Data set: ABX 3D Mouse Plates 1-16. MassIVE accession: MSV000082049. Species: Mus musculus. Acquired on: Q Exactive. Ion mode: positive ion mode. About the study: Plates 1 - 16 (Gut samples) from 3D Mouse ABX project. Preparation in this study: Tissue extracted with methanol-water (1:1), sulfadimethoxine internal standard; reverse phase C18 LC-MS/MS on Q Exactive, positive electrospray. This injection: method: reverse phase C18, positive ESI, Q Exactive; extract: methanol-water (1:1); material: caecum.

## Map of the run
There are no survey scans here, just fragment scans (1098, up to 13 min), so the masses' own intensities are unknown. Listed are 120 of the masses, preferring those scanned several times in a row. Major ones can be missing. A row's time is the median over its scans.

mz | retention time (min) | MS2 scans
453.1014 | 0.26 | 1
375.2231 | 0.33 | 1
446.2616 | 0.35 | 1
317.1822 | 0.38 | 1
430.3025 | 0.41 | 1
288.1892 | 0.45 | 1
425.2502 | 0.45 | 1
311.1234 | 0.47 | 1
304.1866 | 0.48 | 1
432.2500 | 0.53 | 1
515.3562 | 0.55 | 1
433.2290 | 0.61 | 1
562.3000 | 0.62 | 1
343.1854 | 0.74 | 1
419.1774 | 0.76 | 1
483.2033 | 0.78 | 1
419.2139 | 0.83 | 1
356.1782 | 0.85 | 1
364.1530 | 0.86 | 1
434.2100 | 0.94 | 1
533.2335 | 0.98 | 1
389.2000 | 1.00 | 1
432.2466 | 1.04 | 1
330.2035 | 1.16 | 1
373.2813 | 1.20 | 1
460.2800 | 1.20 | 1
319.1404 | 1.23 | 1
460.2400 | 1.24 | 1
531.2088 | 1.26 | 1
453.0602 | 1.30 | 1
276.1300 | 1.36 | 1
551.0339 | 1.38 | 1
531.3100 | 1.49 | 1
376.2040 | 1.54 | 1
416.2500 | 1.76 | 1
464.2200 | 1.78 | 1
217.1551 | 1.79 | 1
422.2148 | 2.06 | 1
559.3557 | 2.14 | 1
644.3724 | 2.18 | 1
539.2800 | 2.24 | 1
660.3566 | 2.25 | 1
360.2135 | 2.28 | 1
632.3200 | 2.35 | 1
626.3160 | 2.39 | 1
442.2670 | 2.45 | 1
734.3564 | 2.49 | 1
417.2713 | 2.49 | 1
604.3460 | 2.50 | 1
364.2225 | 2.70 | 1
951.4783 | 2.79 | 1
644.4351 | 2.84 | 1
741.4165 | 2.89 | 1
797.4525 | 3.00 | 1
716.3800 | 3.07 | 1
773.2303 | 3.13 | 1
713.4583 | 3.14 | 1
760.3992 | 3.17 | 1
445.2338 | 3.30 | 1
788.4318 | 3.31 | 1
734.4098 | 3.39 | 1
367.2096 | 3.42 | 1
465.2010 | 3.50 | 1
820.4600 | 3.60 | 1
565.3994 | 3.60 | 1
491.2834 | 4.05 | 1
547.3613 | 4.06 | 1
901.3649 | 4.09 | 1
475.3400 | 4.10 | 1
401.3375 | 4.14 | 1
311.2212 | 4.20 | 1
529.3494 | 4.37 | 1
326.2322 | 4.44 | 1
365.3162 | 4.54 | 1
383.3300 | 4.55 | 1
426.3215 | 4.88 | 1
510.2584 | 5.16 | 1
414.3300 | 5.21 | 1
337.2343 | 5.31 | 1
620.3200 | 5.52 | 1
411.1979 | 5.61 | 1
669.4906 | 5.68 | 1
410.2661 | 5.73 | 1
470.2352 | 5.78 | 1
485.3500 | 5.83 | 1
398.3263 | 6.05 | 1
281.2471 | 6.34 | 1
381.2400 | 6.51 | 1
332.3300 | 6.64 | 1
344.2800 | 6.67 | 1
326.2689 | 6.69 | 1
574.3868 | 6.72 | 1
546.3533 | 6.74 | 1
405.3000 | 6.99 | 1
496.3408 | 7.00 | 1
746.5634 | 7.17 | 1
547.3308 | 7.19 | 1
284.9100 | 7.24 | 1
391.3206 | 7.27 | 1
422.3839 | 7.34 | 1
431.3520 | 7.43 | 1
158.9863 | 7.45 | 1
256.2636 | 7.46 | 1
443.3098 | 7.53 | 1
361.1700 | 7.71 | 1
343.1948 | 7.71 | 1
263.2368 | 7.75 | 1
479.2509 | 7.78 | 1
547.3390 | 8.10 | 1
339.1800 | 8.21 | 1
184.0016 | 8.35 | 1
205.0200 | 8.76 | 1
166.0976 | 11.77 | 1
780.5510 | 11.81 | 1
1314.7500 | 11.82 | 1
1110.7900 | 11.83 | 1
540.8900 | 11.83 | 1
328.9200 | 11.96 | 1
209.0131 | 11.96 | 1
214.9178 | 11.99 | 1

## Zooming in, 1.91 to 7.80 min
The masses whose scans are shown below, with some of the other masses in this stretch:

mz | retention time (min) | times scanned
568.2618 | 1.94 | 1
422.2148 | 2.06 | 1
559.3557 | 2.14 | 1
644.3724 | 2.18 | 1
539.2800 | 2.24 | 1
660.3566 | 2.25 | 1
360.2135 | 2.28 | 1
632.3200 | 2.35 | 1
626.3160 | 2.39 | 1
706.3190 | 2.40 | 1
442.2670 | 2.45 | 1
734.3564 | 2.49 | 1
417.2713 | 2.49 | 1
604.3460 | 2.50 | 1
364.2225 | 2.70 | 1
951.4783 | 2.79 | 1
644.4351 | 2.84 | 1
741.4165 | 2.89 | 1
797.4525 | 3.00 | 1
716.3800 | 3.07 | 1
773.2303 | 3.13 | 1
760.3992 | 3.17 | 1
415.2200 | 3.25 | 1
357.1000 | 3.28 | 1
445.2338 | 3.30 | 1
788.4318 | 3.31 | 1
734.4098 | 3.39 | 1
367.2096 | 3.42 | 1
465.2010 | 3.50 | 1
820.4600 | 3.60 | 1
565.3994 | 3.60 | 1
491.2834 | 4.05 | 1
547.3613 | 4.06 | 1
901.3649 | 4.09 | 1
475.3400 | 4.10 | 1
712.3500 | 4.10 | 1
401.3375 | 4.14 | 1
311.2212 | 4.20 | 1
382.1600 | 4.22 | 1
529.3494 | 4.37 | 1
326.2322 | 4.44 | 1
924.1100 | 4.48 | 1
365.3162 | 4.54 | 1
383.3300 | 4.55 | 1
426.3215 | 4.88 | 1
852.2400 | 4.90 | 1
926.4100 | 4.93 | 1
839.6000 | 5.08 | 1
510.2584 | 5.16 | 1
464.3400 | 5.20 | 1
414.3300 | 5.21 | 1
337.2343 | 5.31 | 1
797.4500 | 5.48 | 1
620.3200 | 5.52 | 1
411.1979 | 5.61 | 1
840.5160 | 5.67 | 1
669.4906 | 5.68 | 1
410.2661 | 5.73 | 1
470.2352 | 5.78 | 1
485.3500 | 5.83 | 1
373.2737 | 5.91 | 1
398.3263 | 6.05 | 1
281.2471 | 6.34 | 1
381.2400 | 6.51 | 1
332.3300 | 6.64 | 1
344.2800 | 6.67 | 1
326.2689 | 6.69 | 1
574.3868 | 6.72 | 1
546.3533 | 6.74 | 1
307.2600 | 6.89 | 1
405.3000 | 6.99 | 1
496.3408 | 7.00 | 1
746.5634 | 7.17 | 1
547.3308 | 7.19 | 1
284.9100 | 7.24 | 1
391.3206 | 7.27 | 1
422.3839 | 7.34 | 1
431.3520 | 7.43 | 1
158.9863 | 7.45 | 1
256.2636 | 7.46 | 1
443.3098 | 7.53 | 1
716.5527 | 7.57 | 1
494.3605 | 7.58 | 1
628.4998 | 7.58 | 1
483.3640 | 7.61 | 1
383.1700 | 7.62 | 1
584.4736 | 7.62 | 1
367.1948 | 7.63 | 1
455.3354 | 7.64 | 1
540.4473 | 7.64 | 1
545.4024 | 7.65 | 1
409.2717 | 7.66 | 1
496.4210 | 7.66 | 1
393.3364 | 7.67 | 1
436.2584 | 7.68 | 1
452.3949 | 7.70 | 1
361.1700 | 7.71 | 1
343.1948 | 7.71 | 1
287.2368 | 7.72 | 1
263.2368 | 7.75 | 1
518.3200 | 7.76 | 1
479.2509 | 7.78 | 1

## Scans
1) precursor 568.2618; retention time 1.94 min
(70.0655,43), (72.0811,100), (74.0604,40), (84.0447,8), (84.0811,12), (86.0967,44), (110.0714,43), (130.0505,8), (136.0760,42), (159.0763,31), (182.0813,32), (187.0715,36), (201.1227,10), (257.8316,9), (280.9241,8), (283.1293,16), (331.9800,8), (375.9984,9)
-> Ion C25H38N5O10+, likely [M+H]+ of C25H37N5O10; structure open. (p = 0.98). Likely class: Carboxylic acids and derivatives.
Peaks:
70.0655 C4H8N+
72.0811 C4H10N+
74.0604 C3H8NO+
84.0447 C4H6NO+
84.0811 C5H10N+
86.0967 C5H12N+
110.0714 C5H8N3+
130.0505 C5H8NO3+
136.0760 C8H10NO+
159.0763 C6H11N2O3+
182.0813 C9H12NO3+
187.0715 C7H11N2O4+
201.1227 C9H17N2O3+
283.1293 C13H19N2O5+
Ranked candidates for C25H37N5O10 [M+H]+:
CC(C)C(NC(=O)C(CCC(=O)O)NC(=O)CN)C(=O)NC(C(=O)NC(Cc1ccc(O)cc1)C(=O)O)C(C)O (in silico) 11%
other 89%

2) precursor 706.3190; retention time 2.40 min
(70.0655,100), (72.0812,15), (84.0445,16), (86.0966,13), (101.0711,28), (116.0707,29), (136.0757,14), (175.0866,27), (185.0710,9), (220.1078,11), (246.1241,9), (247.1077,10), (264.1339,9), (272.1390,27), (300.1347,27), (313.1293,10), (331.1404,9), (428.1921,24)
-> Ion C35H44N7O9+, likely [M+H]+ of C35H43N7O9; structure open. (p = 0.91). Likely class: Polypeptides.
Peaks:
70.0655 C4H8N+
72.0812 C4H10N+
84.0445 C4H6NO+
86.0966 C5H12N+
101.0711 C4H9N2O+
116.0707 C5H10NO2+
136.0757 C8H10NO+
175.0866 C10H11N2O+
185.0710 C11H9N2O+
220.1078 C11H14N3O2+
246.1241 C13H16N3O2+
247.1077 C13H15N2O3+
264.1339 C13H18N3O3+
272.1390 C15H18N3O2+
300.1347 C16H18N3O3+
Ranked candidates for C35H43N7O9 [M+H]+:
NC(=O)CCC(NC(=O)C(Cc1c[nH]c2ccc(O)cc12)NC(=O)C1CCCN1)C(=O)NC(Cc1ccc(O)cc1)C(=O)N1CCCC1C(=O)O (in silico) 23%
other 77%

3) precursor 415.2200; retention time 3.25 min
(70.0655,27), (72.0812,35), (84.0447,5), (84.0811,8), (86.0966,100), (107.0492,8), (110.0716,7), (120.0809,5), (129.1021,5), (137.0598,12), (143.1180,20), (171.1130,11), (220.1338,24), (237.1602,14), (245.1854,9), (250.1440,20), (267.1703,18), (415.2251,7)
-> Ion C23H31N2O5+, likely [M+H]+ of C23H30N2O5; structure open. (p = 0.90).
Peaks:
70.0655 C4H8N+
72.0812 C4H10N+
84.0447 C4H6NO+
84.0811 C5H10N+
86.0966 C5H12N+
107.0492 C7H7O+
120.0809 C8H10N+
137.0598 C8H9O2+
143.1180 C7H15N2O+
171.1130 C8H15N2O2+
220.1338 C13H18NO2+
237.1602 C13H21N2O2+
245.1854 C12H25N2O3+
250.1440 C14H20NO3+
267.1703 C14H23N2O3+
415.2251 C23H31N2O5+ precursor
Ranked candidates for C23H30N2O5 [M+H]+:
COc1cc(CCC(=O)NCCCCNC(=O)CCc2ccc(O)cc2)ccc1O (in silico) 21%
other 79%

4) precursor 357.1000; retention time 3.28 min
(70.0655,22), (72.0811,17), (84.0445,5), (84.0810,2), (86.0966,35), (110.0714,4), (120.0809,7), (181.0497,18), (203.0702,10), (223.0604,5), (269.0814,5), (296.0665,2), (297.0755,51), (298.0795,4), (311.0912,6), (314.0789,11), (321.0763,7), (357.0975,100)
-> By mass alone: 120.0809 C8H10N+, 110.0714 C5H8N3+, 86.0966 C5H12N+, 84.0445 C4H6NO+, 72.0811 C4H10N+, 70.0655 C4H8N+. Often a marker: 86.0966 (leucine or isoleucine immonium), 70.0655 (proline immonium); isomers are possible.

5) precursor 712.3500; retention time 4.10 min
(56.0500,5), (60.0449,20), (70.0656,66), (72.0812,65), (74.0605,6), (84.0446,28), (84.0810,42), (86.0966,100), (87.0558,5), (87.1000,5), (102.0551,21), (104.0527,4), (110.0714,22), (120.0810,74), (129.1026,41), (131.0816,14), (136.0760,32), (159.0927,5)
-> By mass alone: 136.0760 C8H10NO+, 131.0816 C5H11N2O2+, 120.0810 C8H10N+, 110.0714 C5H8N3+, 102.0551 C4H8NO2+, 86.0966 C5H12N+, 84.0810 C5H10N+, 84.0446 C4H6NO+, 74.0605 C3H8NO+, 72.0812 C4H10N+, 70.0656 C4H8N+, 60.0449 C2H6NO+, 56.0500 C3H6N+. Often a marker: 136.0760 (tyrosine immonium), 120.0810 (phenylalanine immonium), 110.0714 (histidine immonium); isomers are possible.

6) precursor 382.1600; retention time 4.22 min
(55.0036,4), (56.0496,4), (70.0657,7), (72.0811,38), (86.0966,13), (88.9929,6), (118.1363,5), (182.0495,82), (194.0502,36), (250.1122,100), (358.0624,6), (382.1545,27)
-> By mass alone: 86.0966 C5H12N+, 72.0811 C4H10N+, 70.0657 C4H8N+. Tentative formulas, best first: C20H29ClNO2S+ 0.23.

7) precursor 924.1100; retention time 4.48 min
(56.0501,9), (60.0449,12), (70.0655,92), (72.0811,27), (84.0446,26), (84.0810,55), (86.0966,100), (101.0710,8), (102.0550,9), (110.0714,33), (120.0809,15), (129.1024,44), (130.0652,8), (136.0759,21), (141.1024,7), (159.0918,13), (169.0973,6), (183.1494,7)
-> By mass alone: 159.0918 C10H11N2+, 141.1024 C7H13N2O+, 136.0759 C8H10NO+, 130.0652 C9H8N+, 120.0809 C8H10N+, 110.0714 C5H8N3+, 102.0550 C4H8NO2+, 101.0710 C4H9N2O+, 86.0966 C5H12N+, 84.0810 C5H10N+, 84.0446 C4H6NO+, 72.0811 C4H10N+, 70.0655 C4H8N+, 60.0449 C2H6NO+, 56.0501 C3H6N+. Often a marker: 136.0759 (tyrosine immonium), 110.0714 (histidine immonium), 86.0966 (leucine or isoleucine immonium); isomers are possible.

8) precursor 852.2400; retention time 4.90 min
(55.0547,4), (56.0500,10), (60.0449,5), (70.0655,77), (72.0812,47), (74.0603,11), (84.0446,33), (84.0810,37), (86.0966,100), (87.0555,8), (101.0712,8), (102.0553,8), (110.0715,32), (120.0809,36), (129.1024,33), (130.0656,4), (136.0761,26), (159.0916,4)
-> By mass alone: 136.0761 C8H10NO+, 120.0809 C8H10N+, 102.0553 C4H8NO2+, 101.0712 C4H9N2O+, 87.0555 C3H7N2O+, 86.0966 C5H12N+, 84.0810 C5H10N+, 84.0446 C4H6NO+, 74.0603 C3H8NO+, 72.0812 C4H10N+, 70.0655 C4H8N+, 56.0500 C3H6N+. Often a marker: 136.0761 (tyrosine immonium), 120.0809 (phenylalanine immonium), 86.0966 (leucine or isoleucine immonium); isomers are possible.

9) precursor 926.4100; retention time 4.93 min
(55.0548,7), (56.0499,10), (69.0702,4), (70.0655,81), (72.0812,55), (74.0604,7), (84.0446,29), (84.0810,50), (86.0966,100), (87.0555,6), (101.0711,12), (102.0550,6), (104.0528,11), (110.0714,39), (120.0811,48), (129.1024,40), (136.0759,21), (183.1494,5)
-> By mass alone: 136.0759 C8H10NO+, 120.0811 C8H10N+, 110.0714 C5H8N3+, 102.0550 C4H8NO2+, 101.0711 C4H9N2O+, 87.0555 C3H7N2O+, 86.0966 C5H12N+, 84.0810 C5H10N+, 84.0446 C4H6NO+, 74.0604 C3H8NO+, 72.0812 C4H10N+, 70.0655 C4H8N+, 56.0499 C3H6N+, 55.0548 C4H7+. Often a marker: 136.0759 (tyrosine immonium), 120.0811 (phenylalanine immonium), 110.0714 (histidine immonium); isomers are possible.

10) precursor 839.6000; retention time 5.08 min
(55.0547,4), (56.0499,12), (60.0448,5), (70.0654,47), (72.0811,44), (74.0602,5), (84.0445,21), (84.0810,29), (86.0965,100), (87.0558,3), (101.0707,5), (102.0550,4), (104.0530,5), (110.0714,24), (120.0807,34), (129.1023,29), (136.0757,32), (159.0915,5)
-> By mass alone: 120.0807 C8H10N+, 110.0714 C5H8N3+, 86.0965 C5H12N+, 84.0810 C5H10N+, 84.0445 C4H6NO+, 74.0602 C3H8NO+, 72.0811 C4H10N+, 70.0654 C4H8N+, 56.0499 C3H6N+. Often a marker: 120.0807 (phenylalanine immonium), 110.0714 (histidine immonium), 86.0965 (leucine or isoleucine immonium); isomers are possible.

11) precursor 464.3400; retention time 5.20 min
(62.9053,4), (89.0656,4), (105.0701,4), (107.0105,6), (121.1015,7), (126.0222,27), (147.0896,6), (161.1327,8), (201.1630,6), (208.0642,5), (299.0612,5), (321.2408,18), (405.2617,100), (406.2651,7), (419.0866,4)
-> By mass alone: 161.1327 C12H17+, 121.1015 C9H13+.

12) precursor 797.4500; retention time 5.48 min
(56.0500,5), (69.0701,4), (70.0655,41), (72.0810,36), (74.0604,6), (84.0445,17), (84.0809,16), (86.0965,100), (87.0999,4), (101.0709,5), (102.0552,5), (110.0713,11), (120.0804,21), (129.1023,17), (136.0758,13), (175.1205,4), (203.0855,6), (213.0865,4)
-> By mass alone: 136.0758 C8H10NO+, 120.0804 C8H10N+, 110.0713 C5H8N3+, 101.0709 C4H9N2O+, 86.0965 C5H12N+, 84.0809 C5H10N+, 84.0445 C4H6NO+, 74.0604 C3H8NO+, 72.0810 C4H10N+, 70.0655 C4H8N+, 56.0500 C3H6N+. Often a marker: 120.0804 (phenylalanine immonium), 86.0965 (leucine or isoleucine immonium), 84.0809 (lysine or pipecolate immonium); isomers are possible.

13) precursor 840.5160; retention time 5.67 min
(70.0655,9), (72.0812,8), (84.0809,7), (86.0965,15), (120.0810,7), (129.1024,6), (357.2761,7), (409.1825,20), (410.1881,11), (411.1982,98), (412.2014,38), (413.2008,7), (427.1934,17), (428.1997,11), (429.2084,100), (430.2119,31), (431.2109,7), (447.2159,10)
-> By mass alone: 120.0810 C8H10N+, 86.0965 C5H12N+, 84.0809 C5H10N+, 72.0812 C4H10N+, 70.0655 C4H8N+. Often a marker: 86.0965 (leucine or isoleucine immonium); isomers are possible.

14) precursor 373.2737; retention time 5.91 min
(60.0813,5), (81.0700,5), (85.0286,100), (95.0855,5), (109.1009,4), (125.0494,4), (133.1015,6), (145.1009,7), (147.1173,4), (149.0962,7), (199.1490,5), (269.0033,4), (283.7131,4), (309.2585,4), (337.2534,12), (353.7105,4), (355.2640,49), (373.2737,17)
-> Composition C24H37O3+; not identified further. (p = 0.92).
Peaks:
81.0700 C6H9+
85.0286 C4H5O2+
95.0855 C7H11+
133.1015 C10H13+
145.1009 C11H13+
149.0962 C10H13O+
199.1490 C15H19+
337.2534 C24H33O+
355.2640 C24H35O2+
373.2737 C24H37O3+ precursor

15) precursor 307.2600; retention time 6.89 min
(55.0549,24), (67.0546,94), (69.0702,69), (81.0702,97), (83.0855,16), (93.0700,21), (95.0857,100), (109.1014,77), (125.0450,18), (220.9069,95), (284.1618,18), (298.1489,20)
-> By mass alone: 95.0857 C7H11+, 93.0700 C7H9+, 83.0855 C6H11+, 81.0702 C6H9+, 69.0702 C5H9+, 67.0546 C5H7+, 55.0549 C4H7+.

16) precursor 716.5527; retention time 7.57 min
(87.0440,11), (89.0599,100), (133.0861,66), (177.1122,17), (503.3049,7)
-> Ion C36H78NO12+, likely [M+NH4]+ of C36H74O12; structure open. (p = 0.77). Likely class: Organooxygen compounds.
Peaks:
87.0440 C4H7O2+
89.0599 C4H9O2+
133.0861 C6H13O3+
177.1122 C8H17O4+
503.3049 C22H47O12+
Ranked candidates for C36H74O12 [M+NH4]+:
CCCCCCCCCCCCCCOCCOCCOCCOCCOCCOCCOCCOCCOCCOCCOCCO 46%
other 54%

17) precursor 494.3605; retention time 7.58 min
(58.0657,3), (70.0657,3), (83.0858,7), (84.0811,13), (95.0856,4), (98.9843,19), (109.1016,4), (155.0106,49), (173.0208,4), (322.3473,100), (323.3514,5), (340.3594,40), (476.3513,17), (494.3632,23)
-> Probably LPE O-20:1, C25H52NO6P, as [M+H]+. (p = 0.87).
Peaks:
83.0858 C6H11+
84.0811 C5H10N+
95.0856 C7H11+
98.9843 H4O4P+
155.0106 C3H8O5P+
322.3473 C22H44N+
340.3594 C22H46NO+
476.3513 C25H51NO5P+
494.3632 C25H53NO6P+ precursor

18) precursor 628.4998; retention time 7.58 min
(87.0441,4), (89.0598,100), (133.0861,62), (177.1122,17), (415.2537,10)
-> Tentatively CCCCCCCCCCCCCCOCCOCCOCCOCCOCCOCCOCCOCCOCCO or a related isomer (C32H66O10, [M+NH4]+). (p = 0.66). Likely class: Organooxygen compounds.
Peaks:
87.0441 C4H7O2+
89.0598 C4H9O2+
133.0861 C6H13O3+
177.1122 C8H17O4+
415.2537 C18H39O10+

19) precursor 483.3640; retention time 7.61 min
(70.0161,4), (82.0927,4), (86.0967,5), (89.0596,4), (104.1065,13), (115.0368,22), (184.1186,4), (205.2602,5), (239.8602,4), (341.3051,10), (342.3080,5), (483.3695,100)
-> By mass alone: 104.1065 C5H14NO+, 89.0596 C4H9O2+, 86.0967 C5H12N+. Often a marker: 104.1065 (choline), 89.0596 (polyethylene glycol unit), 86.0967 (leucine or isoleucine immonium); isomers are possible.

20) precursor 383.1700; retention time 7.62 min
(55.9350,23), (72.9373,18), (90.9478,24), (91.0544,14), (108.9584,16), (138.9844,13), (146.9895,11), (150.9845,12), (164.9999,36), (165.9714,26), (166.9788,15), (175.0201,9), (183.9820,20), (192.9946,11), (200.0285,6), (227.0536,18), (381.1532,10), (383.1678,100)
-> Probably not a sample metabolite as such: iron adduct ion, FeC13H33N3O6+. A better scan would help confirm this. (p = 0.80)

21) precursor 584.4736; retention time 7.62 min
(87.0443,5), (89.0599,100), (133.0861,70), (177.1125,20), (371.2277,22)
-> Tentatively CCCCCCCCCCCCCCOCCOCCOCCOCCOCCOCCOCCOCCO or a related isomer (C30H62O9, [M+NH4]+). (p = 0.60). Likely class: Organooxygen compounds.
Peaks:
87.0443 C4H7O2+
89.0599 C4H9O2+
133.0861 C6H13O3+
177.1125 C8H17O4+
371.2277 C16H35O9+

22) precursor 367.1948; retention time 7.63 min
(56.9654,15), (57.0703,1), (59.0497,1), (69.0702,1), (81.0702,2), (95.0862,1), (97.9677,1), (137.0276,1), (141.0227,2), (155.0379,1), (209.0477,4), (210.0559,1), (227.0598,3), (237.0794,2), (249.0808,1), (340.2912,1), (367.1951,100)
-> By mass alone: 95.0862 C7H11+, 81.0702 C6H9+, 69.0702 C5H9+, 59.0497 C3H7O+, 57.0703 C4H9+.

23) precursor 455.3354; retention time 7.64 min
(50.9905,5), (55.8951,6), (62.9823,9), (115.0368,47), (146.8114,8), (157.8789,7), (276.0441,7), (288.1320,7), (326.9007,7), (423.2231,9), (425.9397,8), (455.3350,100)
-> Composition C24H48NaO6+; not identified further. A better scan would help confirm this.

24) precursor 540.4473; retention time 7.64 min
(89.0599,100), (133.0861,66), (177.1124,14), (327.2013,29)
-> Tentatively CCCCCCCCCCCCCCOCCOCCOCCOCCOCCOCCOCCO or a related isomer (C28H58O8, [M+NH4]+). (p = 0.61). Likely class: Organooxygen compounds.
Peaks:
327.2013 C14H31O8+

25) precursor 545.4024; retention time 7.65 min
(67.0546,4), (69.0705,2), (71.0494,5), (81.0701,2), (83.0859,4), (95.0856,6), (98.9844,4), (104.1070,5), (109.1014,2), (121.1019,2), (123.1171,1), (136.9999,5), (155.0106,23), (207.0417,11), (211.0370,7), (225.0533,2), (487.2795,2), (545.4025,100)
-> Elutes with scan 24, and together they fit one molecule, C28H58O8, as [M+NH4]+ there and [M+Na]+ here. Tentatively CCCCCCCCCCCCCCOCCOCCOCCOCCOCCOCCOCCO or a related isomer (C28H58O8, [M+Na]+). (p = 0.56). Likely class: Organooxygen compounds. Another ion of the same compound would help confirm this.
Peaks:
67.0546 C5H7+
69.0705 C5H9+
71.0494 C4H7O+
81.0701 C6H9+
83.0859 C6H11+
95.0856 C7H11+
109.1014 C8H13+
121.1019 C9H13+
123.1171 C9H15+
545.4025 C28H58NaO8+ precursor

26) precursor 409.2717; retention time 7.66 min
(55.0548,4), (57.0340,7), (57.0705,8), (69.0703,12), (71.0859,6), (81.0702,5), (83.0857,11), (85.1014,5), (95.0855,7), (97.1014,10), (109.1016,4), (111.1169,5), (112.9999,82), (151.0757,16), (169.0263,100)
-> Ion C20H42O6P+, likely [M+H]+ of C20H41O6P; structure open. (p = 0.89).
Peaks:
55.0548 C4H7+
57.0340 C3H5O+
57.0705 C4H9+
69.0703 C5H9+
71.0859 C5H11+
81.0702 C6H9+
83.0857 C6H11+
85.1014 C6H13+
95.0855 C7H11+
97.1014 C7H13+
109.1016 C8H13+
111.1169 C8H15+
112.9999 CH6O4P+
151.0757 C9H11O2+
169.0263 C4H10O5P+
Ranked candidates for C20H41O6P [M+H]+:
CCCCCCCCCCCCCCCC1OCC(COP(=O)(O)OC)O1 (in silico) 19%
other 81%

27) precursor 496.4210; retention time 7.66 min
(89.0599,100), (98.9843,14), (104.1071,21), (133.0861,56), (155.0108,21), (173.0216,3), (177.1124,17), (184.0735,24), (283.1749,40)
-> Ion formula probably C26H58NO7+. A better scan would help confirm this. (p = 0.90).
Peaks:
283.1749 C12H27O7+

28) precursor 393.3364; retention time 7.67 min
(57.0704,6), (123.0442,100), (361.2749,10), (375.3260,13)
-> Ion C25H45O3+, likely [M+H]+ of C25H44O3; structure open. (p = 0.98).
Peaks:
57.0704 C4H9+
123.0442 C7H7O2+
375.3260 C25H43O2+
Ranked candidates for C25H44O3 [M+H]+:
5-(2-hydroxynonadecyl)benzene-1,3-diol, CCCCCCCCCCCCCCCCCC(O)Cc1cc(O)cc(O)c1 (in silico) 10%
other 90%

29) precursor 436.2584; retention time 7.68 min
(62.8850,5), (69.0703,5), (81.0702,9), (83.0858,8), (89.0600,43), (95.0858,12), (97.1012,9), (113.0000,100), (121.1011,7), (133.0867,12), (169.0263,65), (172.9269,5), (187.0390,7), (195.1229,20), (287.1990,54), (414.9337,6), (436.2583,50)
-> By mass alone: 133.0867 C6H13O3+, 121.1011 C9H13+, 97.1012 C7H13+, 95.0858 C7H11+, 89.0600 C4H9O2+, 83.0858 C6H11+, 81.0702 C6H9+, 69.0703 C5H9+. Often a marker: 89.0600 (polyethylene glycol unit); isomers are possible.

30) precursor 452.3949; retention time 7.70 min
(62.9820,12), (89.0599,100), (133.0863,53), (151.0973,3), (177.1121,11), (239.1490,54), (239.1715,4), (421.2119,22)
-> Likely CCCCCCCCCCCCCCOCCOCCOCCOCCOCCO or a close isomer (C24H50O6, [M+NH4]+). (p = 0.73). Likely class: Organooxygen compounds.
Peaks:
239.1490 C10H23O6+

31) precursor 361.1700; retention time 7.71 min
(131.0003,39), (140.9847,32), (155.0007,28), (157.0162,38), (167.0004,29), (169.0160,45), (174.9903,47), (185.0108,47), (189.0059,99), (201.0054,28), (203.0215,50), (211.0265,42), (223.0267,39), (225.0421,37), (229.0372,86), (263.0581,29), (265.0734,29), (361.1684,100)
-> Probably not a sample metabolite as such: nickel adduct ion, NiC17H35O2S+. (p = 0.69)

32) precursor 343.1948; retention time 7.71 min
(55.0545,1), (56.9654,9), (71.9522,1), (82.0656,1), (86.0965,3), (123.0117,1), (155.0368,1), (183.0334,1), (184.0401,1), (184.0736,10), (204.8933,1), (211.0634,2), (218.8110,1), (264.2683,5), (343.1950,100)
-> By mass alone: 86.0965 C5H12N+, 82.0656 C5H8N+, 55.0545 C4H7+.

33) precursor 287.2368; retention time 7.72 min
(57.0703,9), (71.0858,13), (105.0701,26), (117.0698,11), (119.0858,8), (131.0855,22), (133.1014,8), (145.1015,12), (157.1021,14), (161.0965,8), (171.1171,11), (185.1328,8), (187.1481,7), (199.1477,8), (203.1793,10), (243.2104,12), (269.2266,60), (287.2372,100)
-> Ion C20H31O+, likely [M+H-H2O]+ of C20H32O2; structure open. (p = 0.86).
Peaks:
57.0703 C4H9+
71.0858 C5H11+
105.0701 C8H9+
117.0698 C9H9+
119.0858 C9H11+
131.0855 C10H11+
133.1014 C10H13+
145.1015 C11H13+
157.1021 C12H13+
161.0965 C11H13O+
171.1171 C13H15+
185.1328 C14H17+
187.1481 C14H19+
199.1477 C15H19+
203.1793 C15H23+
243.2104 C18H27+
269.2266 C20H29+
287.2372 C20H31O+ precursor

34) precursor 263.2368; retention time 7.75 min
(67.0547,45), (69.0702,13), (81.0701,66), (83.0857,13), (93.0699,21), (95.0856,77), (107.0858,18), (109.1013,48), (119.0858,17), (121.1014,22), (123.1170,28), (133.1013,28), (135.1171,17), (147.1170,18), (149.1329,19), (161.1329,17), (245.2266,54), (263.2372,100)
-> Composition C18H31O+; not identified further. (p = 1.00). Likely class: Fatty Acyls.
Peaks:
67.0547 C5H7+
69.0702 C5H9+
81.0701 C6H9+
83.0857 C6H11+
93.0699 C7H9+
95.0856 C7H11+
107.0858 C8H11+
109.1013 C8H13+
119.0858 C9H11+
121.1014 C9H13+
123.1170 C9H15+
133.1013 C10H13+
135.1171 C10H15+
147.1170 C11H15+
149.1329 C11H17+
161.1329 C12H17+
245.2266 C18H29+
263.2372 C18H31O+ precursor

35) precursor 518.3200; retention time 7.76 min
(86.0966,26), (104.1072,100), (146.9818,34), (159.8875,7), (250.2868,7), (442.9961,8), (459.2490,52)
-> Probably LPC 16:0, C24H50NO7P, as [M+Na]+. (p = 0.72).
Peaks:
86.0966 C5H12N+
104.1072 C5H14NO+
146.9818 C2H5NaO4P+
459.2490 C21H41NaO7P+

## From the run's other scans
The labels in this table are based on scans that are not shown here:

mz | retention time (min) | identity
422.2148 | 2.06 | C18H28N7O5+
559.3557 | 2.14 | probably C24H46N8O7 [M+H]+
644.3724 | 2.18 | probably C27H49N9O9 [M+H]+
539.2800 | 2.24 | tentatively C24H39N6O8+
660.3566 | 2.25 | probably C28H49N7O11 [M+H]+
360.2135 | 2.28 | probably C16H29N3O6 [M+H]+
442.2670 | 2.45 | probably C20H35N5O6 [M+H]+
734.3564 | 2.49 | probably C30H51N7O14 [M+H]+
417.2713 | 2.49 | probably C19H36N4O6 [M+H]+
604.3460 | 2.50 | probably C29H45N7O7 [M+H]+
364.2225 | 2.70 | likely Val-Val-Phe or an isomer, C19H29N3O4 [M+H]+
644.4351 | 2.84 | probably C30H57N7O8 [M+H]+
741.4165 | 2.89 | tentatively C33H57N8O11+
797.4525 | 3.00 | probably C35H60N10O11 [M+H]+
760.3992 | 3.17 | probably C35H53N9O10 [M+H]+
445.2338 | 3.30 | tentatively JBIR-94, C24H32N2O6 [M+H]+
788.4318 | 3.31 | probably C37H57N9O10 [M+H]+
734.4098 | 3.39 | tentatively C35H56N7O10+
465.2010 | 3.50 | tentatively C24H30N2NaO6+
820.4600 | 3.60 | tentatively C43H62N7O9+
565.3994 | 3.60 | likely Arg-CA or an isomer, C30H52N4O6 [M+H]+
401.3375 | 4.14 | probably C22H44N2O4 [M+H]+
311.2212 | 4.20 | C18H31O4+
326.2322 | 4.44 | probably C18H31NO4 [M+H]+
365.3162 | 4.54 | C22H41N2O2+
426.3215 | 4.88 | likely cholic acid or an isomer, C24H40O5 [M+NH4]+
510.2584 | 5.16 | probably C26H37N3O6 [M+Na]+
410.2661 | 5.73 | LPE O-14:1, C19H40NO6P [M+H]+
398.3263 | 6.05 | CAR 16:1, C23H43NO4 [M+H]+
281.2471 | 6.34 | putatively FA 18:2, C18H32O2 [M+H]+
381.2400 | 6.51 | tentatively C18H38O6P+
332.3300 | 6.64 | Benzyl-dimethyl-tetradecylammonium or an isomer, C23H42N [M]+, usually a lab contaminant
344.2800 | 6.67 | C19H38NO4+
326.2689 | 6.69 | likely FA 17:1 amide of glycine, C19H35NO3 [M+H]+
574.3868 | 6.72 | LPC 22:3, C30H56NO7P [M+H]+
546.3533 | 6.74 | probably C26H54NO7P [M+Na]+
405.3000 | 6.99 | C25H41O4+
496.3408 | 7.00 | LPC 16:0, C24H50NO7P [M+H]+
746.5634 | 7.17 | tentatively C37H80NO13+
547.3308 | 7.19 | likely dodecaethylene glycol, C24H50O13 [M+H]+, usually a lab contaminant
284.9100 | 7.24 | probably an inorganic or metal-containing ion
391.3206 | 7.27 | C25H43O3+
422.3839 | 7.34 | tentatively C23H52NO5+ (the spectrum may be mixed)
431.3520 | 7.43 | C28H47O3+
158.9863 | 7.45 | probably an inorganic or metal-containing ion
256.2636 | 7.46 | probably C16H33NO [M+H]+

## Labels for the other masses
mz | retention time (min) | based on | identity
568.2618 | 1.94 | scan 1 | probably C25H37N5O10 [M+H]+
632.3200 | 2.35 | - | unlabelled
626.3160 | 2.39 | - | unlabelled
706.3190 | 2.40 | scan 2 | probably C35H43N7O9 [M+H]+
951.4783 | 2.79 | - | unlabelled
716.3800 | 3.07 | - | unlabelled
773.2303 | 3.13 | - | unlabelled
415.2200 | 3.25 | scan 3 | probably C23H30N2O5 [M+H]+
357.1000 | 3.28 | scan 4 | unlabelled
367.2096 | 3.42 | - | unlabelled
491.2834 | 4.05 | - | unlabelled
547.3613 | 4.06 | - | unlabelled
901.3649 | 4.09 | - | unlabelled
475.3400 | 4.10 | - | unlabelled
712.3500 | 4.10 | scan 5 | unlabelled
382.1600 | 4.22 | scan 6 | unlabelled
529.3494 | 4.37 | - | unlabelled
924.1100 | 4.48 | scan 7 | unlabelled
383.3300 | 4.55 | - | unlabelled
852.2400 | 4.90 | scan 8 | unlabelled
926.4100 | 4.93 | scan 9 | unlabelled
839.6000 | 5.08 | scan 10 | unlabelled
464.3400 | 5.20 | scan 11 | unlabelled
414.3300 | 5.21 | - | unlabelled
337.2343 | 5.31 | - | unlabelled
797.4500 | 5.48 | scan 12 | unlabelled
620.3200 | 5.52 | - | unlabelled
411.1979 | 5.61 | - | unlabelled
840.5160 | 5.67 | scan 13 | unlabelled
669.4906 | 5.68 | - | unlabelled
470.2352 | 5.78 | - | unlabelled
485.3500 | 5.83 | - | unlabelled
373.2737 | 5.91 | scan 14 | C24H37O3+
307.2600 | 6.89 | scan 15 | unlabelled
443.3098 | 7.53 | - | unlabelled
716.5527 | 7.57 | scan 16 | probably C36H74O12 [M+NH4]+, in a PEG-type series, so probably a contaminant
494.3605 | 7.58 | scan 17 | likely LPE O-20:1, C25H52NO6P [M+H]+
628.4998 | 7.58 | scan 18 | tentatively CCCCCCCCCCCCCCOCCOCCOCCOCCOCCOCCOCCOCCOCCO or an isomer, C32H66O10 [M+NH4]+, usually a lab contaminant
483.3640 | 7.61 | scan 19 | unlabelled
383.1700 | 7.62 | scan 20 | probably an iron adduct ion
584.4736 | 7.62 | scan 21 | tentatively CCCCCCCCCCCCCCOCCOCCOCCOCCOCCOCCOCCOCCO or an isomer, C30H62O9 [M+NH4]+, usually a lab contaminant
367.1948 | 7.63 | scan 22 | unlabelled
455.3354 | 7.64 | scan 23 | probably C24H48NaO6+
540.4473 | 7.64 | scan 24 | tentatively CCCCCCCCCCCCCCOCCOCCOCCOCCOCCOCCOCCO or an isomer, C28H58O8 [M+NH4]+, usually a lab contaminant
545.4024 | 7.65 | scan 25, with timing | probably [M+Na]+ of the molecule that gives 540.4473 (tentatively CCCCCCCCCCCCCCOCCOCCOCCOCCOCCOCCOCCO or an isomer), usually a lab contaminant
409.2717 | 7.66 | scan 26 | probably C20H41O6P [M+H]+
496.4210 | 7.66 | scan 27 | tentatively C26H58NO7+, in a PEG-type series, so probably a contaminant
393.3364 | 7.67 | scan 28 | probably C25H44O3 [M+H]+
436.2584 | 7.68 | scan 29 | unlabelled
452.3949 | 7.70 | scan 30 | likely CCCCCCCCCCCCCCOCCOCCOCCOCCOCCO or an isomer, C24H50O6 [M+NH4]+, usually a lab contaminant
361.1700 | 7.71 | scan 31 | probably a nickel adduct ion
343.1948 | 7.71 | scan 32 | unlabelled
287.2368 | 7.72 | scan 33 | probably C20H32O2 [M+H-H2O]+
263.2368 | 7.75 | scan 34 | C18H31O+
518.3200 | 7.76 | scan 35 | likely LPC 16:0, C24H50NO7P [M+Na]+
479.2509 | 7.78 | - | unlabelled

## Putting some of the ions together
- At 7.64 min, 2 masses probably come from one molecule, tentatively CCCCCCCCCCCCCCOCCOCCOCCOCCOCCOCCOCCO or an isomer (C28H58O8), usually a lab contaminant: 540.4473 [M+NH4]+ and 545.4024 [M+Na]+.